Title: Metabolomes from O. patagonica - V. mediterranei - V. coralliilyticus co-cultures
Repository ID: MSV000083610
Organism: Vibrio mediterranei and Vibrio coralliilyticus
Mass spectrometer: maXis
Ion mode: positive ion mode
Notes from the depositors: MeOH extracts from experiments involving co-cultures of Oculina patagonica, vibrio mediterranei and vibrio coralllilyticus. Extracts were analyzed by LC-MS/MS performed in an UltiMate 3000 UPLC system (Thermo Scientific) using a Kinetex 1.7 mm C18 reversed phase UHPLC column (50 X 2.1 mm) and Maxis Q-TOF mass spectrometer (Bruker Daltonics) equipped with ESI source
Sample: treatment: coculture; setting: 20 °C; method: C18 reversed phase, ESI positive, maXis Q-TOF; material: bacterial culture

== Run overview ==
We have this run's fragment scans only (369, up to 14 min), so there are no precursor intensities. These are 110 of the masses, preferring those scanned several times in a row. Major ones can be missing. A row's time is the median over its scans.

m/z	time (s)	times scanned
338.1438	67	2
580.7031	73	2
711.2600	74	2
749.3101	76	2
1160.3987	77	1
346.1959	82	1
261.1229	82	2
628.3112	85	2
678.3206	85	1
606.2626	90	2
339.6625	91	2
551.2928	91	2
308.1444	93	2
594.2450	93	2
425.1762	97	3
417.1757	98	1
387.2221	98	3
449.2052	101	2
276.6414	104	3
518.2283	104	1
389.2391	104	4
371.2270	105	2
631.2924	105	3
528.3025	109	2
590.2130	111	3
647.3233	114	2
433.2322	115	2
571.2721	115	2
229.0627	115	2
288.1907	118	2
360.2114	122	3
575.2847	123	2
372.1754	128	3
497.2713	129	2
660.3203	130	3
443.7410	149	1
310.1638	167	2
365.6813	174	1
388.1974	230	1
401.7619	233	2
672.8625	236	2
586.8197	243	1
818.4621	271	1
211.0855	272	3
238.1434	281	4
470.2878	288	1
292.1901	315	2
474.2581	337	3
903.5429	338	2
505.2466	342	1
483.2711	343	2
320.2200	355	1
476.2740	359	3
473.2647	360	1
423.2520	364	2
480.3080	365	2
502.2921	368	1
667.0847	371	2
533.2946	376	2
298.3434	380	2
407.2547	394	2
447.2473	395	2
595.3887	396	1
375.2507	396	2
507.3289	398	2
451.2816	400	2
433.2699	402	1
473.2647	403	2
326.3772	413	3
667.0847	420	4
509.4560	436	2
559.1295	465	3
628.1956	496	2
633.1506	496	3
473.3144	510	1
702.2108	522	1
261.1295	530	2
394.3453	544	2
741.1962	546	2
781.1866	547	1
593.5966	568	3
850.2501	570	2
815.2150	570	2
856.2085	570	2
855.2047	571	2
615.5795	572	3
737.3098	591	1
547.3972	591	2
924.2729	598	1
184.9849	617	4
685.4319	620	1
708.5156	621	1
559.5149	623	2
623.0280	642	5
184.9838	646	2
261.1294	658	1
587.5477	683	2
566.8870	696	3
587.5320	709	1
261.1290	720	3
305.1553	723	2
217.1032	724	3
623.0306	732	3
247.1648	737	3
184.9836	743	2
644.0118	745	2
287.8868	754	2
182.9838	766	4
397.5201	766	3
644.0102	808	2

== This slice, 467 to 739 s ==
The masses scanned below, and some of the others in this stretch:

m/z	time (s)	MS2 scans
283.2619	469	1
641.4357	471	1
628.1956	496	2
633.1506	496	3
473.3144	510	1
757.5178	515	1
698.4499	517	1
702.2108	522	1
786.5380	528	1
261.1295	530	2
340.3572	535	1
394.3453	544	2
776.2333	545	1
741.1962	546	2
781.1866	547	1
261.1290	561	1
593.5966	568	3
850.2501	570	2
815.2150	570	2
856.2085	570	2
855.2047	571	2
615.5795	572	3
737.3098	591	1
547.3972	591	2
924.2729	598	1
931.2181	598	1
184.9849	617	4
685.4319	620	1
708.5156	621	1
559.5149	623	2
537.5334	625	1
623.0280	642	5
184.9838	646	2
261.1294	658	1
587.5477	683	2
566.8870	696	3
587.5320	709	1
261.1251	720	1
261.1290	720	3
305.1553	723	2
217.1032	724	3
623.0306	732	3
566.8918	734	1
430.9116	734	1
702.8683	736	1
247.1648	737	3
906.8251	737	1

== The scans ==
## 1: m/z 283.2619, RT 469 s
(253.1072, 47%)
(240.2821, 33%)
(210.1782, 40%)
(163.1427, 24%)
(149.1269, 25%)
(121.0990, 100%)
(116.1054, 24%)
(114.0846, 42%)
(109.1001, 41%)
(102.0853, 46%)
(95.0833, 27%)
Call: Tentative composition C18H35O2+. This scan alone may not settle the call. Some main peaks are unassigned, so the spectrum may be mixed.

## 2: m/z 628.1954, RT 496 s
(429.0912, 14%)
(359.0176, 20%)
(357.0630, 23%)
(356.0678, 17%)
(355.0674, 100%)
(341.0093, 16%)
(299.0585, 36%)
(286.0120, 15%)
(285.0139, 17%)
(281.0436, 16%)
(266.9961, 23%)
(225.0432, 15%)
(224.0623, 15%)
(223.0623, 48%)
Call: Likely siloxane background ion. This scan alone may not settle the call. (p = 0.93)

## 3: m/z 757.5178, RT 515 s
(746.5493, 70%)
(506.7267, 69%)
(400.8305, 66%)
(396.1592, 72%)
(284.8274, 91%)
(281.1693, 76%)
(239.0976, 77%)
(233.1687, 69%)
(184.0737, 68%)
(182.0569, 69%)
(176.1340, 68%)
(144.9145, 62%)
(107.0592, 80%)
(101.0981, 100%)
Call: Tentative composition C40H74N2O9P+. This scan alone may not settle the call.

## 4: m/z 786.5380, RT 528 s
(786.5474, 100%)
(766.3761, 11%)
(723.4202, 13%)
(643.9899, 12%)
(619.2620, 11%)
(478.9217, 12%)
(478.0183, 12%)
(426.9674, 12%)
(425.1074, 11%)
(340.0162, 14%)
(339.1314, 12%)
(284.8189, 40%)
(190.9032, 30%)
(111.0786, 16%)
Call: Tentative composition C44H78NNaO7P+. Another ion of the same compound would help confirm this.

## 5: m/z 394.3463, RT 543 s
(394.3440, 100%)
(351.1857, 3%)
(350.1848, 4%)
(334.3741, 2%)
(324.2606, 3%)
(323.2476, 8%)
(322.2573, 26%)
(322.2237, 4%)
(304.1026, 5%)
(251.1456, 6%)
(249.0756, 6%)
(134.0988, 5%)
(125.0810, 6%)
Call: Tentative composition C28H44N+.

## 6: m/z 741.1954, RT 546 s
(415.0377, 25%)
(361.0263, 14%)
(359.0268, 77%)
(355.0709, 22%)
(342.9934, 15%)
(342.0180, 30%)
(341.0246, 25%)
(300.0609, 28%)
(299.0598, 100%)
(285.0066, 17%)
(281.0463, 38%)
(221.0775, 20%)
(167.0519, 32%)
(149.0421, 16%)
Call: Likely siloxane background ion. This scan alone may not settle the call. (p = 0.93)

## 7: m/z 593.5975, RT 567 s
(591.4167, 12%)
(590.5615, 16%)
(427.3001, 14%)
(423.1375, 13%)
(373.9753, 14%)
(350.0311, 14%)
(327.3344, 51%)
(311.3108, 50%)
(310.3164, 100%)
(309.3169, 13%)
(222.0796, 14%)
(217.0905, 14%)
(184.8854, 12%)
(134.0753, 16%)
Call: Ion C38H77N2O2+, likely [M+H]+ of C38H76N2O2; structure open. Some main peaks are unassigned, so the spectrum may be mixed.

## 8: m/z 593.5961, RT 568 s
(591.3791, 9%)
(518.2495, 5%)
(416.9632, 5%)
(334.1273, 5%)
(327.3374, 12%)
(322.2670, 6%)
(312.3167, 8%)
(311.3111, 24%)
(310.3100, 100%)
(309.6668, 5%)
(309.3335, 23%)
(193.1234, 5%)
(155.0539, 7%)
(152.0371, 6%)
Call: Ion C38H77N2O2+, likely [M+H]+ of C38H76N2O2; structure open. (p = 0.75). Class: Fatty Acyls.
Ranked candidates for C38H76N2O2 [M+H]+: CCCCCCCCCCCCCCCCCC(=O)NCCNC(=O)CCCCCCCCCCCCCCCCC, p=0.44; CC(C)CCCCCCCCCCCCCCC(=O)NCCNC(=O)CCCCCCCCCCCCCCC(C)C, p=0.11; something else, p=0.45

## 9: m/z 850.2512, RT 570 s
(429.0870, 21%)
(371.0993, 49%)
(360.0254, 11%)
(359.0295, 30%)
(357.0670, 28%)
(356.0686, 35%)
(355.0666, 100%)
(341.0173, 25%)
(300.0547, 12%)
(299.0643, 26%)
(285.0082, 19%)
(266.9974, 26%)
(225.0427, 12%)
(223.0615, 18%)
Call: Likely siloxane background ion. (p = 0.95)

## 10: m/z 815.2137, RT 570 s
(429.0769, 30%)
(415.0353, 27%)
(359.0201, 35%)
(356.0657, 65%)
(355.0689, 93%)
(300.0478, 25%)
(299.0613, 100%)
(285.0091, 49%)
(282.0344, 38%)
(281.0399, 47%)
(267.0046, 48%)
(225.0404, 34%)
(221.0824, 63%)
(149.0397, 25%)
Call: Likely siloxane background ion. This scan alone may not settle the call. (p = 0.93)

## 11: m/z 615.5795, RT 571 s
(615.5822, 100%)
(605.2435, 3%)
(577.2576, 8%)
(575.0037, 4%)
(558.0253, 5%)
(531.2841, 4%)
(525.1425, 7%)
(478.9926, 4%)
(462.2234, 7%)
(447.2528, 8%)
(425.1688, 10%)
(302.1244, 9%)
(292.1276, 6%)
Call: Appears at about the same time as scan 7, and the two masses fit one molecule, C38H76N2O2, as [M+H]+ there and [M+Na]+ here. The ion is then C38H76N2NaO2+.

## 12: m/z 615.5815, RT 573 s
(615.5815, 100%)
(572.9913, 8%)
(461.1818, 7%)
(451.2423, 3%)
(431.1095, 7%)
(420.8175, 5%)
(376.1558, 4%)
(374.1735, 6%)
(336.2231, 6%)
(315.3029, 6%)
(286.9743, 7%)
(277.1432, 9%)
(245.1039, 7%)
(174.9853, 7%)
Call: Appears at about the same time as scan 7, and the two masses fit one molecule, C38H76N2O2, as [M+H]+ there and [M+Na]+ here. That would make the ion C38H76N2NaO2+.

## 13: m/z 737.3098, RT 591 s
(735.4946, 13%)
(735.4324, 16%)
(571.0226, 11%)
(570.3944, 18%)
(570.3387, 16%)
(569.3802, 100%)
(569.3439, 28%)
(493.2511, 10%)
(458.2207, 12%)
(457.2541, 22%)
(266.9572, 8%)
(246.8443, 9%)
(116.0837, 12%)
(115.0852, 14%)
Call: Not annotated.

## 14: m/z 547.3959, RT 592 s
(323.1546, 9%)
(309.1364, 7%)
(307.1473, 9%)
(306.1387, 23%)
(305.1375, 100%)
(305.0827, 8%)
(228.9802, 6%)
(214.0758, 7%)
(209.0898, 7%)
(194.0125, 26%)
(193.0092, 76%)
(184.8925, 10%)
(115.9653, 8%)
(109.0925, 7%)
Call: The ion is C33H55O6+. This scan alone may not settle the call. Some main peaks are unassigned, so the spectrum may be mixed.

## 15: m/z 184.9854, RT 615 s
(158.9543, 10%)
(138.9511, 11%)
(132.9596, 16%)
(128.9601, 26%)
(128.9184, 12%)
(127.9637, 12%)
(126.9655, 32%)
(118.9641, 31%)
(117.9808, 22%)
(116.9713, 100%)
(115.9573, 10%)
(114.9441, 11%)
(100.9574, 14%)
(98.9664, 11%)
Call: Likely inorganic or metal-containing ion. (p = 0.80)

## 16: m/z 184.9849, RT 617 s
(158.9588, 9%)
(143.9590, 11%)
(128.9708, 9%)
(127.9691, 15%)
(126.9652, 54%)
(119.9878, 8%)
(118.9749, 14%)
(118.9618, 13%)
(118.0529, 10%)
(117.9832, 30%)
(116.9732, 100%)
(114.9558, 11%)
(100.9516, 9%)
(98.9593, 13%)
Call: Likely inorganic or metal-containing ion. This scan alone may not settle the call. (p = 0.78)

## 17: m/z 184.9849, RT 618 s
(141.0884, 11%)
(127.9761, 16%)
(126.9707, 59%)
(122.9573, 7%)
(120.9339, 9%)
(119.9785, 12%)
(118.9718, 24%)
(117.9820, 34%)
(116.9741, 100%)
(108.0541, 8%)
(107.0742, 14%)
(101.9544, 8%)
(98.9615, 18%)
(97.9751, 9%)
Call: Likely inorganic or metal-containing ion. (p = 0.80)

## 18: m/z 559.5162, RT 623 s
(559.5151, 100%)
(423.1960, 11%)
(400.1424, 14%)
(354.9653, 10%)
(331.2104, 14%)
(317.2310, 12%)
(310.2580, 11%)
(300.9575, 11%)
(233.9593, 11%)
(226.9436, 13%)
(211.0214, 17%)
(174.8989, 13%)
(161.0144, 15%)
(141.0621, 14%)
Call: The ion is C34H68N2NaO2+. Another ion of the same compound would help confirm this. Some main peaks are unassigned, so the spectrum may be mixed.

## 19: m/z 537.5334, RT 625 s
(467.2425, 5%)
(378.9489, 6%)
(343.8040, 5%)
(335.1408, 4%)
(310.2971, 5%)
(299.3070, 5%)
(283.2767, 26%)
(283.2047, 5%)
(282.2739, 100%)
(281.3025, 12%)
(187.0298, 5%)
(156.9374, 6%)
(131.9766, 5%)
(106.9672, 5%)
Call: Tentative composition C34H69N2O2+. Some main peaks are unassigned, so the spectrum may be mixed.

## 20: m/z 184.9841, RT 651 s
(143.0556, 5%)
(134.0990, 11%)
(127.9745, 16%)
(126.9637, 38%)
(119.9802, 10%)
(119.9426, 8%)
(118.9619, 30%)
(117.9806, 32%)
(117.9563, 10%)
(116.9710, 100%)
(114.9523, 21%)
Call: Likely inorganic or metal-containing ion. This scan alone may not settle the call. (p = 0.77)

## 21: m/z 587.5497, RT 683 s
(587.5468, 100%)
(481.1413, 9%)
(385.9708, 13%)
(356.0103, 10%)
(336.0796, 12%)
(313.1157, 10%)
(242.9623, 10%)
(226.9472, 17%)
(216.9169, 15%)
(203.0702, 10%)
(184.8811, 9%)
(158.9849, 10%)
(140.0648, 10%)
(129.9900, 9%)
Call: Tentative composition C36H72N2NaO2+. Another ion of the same compound would help confirm this.

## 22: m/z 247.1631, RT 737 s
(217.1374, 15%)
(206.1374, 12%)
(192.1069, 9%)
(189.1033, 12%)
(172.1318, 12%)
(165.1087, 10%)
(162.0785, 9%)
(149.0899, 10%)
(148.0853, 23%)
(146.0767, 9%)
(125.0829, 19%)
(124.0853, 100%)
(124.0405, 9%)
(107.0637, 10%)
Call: Mass differences fit C2H5NO2 to 172.1318. Tentative composition C11H23N2O4+. This scan alone may not settle the call.

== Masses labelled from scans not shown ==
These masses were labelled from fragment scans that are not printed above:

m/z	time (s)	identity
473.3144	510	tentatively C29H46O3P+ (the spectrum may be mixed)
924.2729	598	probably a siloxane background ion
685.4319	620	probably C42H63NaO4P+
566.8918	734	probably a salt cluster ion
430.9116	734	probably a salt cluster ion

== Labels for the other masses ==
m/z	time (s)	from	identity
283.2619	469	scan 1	tentatively C18H35O2+ (the spectrum may be mixed)
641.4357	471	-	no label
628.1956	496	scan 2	probably a siloxane background ion
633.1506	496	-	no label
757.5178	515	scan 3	tentatively C40H74N2O9P+
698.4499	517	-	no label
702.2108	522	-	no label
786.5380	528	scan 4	tentatively C44H78NNaO7P+
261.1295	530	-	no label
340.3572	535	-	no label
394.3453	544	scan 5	tentatively C28H44N+
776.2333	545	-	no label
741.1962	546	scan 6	probably a siloxane background ion
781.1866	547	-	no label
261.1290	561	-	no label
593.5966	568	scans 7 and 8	probably C38H76N2O2 [M+H]+ (the spectrum may be mixed)
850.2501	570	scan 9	probably a siloxane background ion
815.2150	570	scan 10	probably a siloxane background ion
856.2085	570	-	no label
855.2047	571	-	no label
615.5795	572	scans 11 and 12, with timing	probably [M+Na]+ of the molecule that gives 593.5966 (C38H76N2O2)
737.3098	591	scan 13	no label
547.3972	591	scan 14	probably C33H55O6+ (the spectrum may be mixed)
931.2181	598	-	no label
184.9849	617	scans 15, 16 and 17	probably an inorganic or metal-containing ion
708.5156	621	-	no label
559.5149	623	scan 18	probably C34H68N2NaO2+ (the spectrum may be mixed)
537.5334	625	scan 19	tentatively C34H69N2O2+ (the spectrum may be mixed)
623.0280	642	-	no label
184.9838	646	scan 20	probably an inorganic or metal-containing ion
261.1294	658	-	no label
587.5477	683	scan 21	tentatively C36H72N2NaO2+
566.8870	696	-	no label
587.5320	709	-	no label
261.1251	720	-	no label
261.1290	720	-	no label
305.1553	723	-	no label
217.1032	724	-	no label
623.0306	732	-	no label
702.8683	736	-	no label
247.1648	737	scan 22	tentatively C11H23N2O4+
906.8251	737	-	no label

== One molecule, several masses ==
- At 568 s, 2 masses probably come from one molecule, C38H76N2O2: 593.5966 [M+H]+ and 615.5795 [M+Na]+.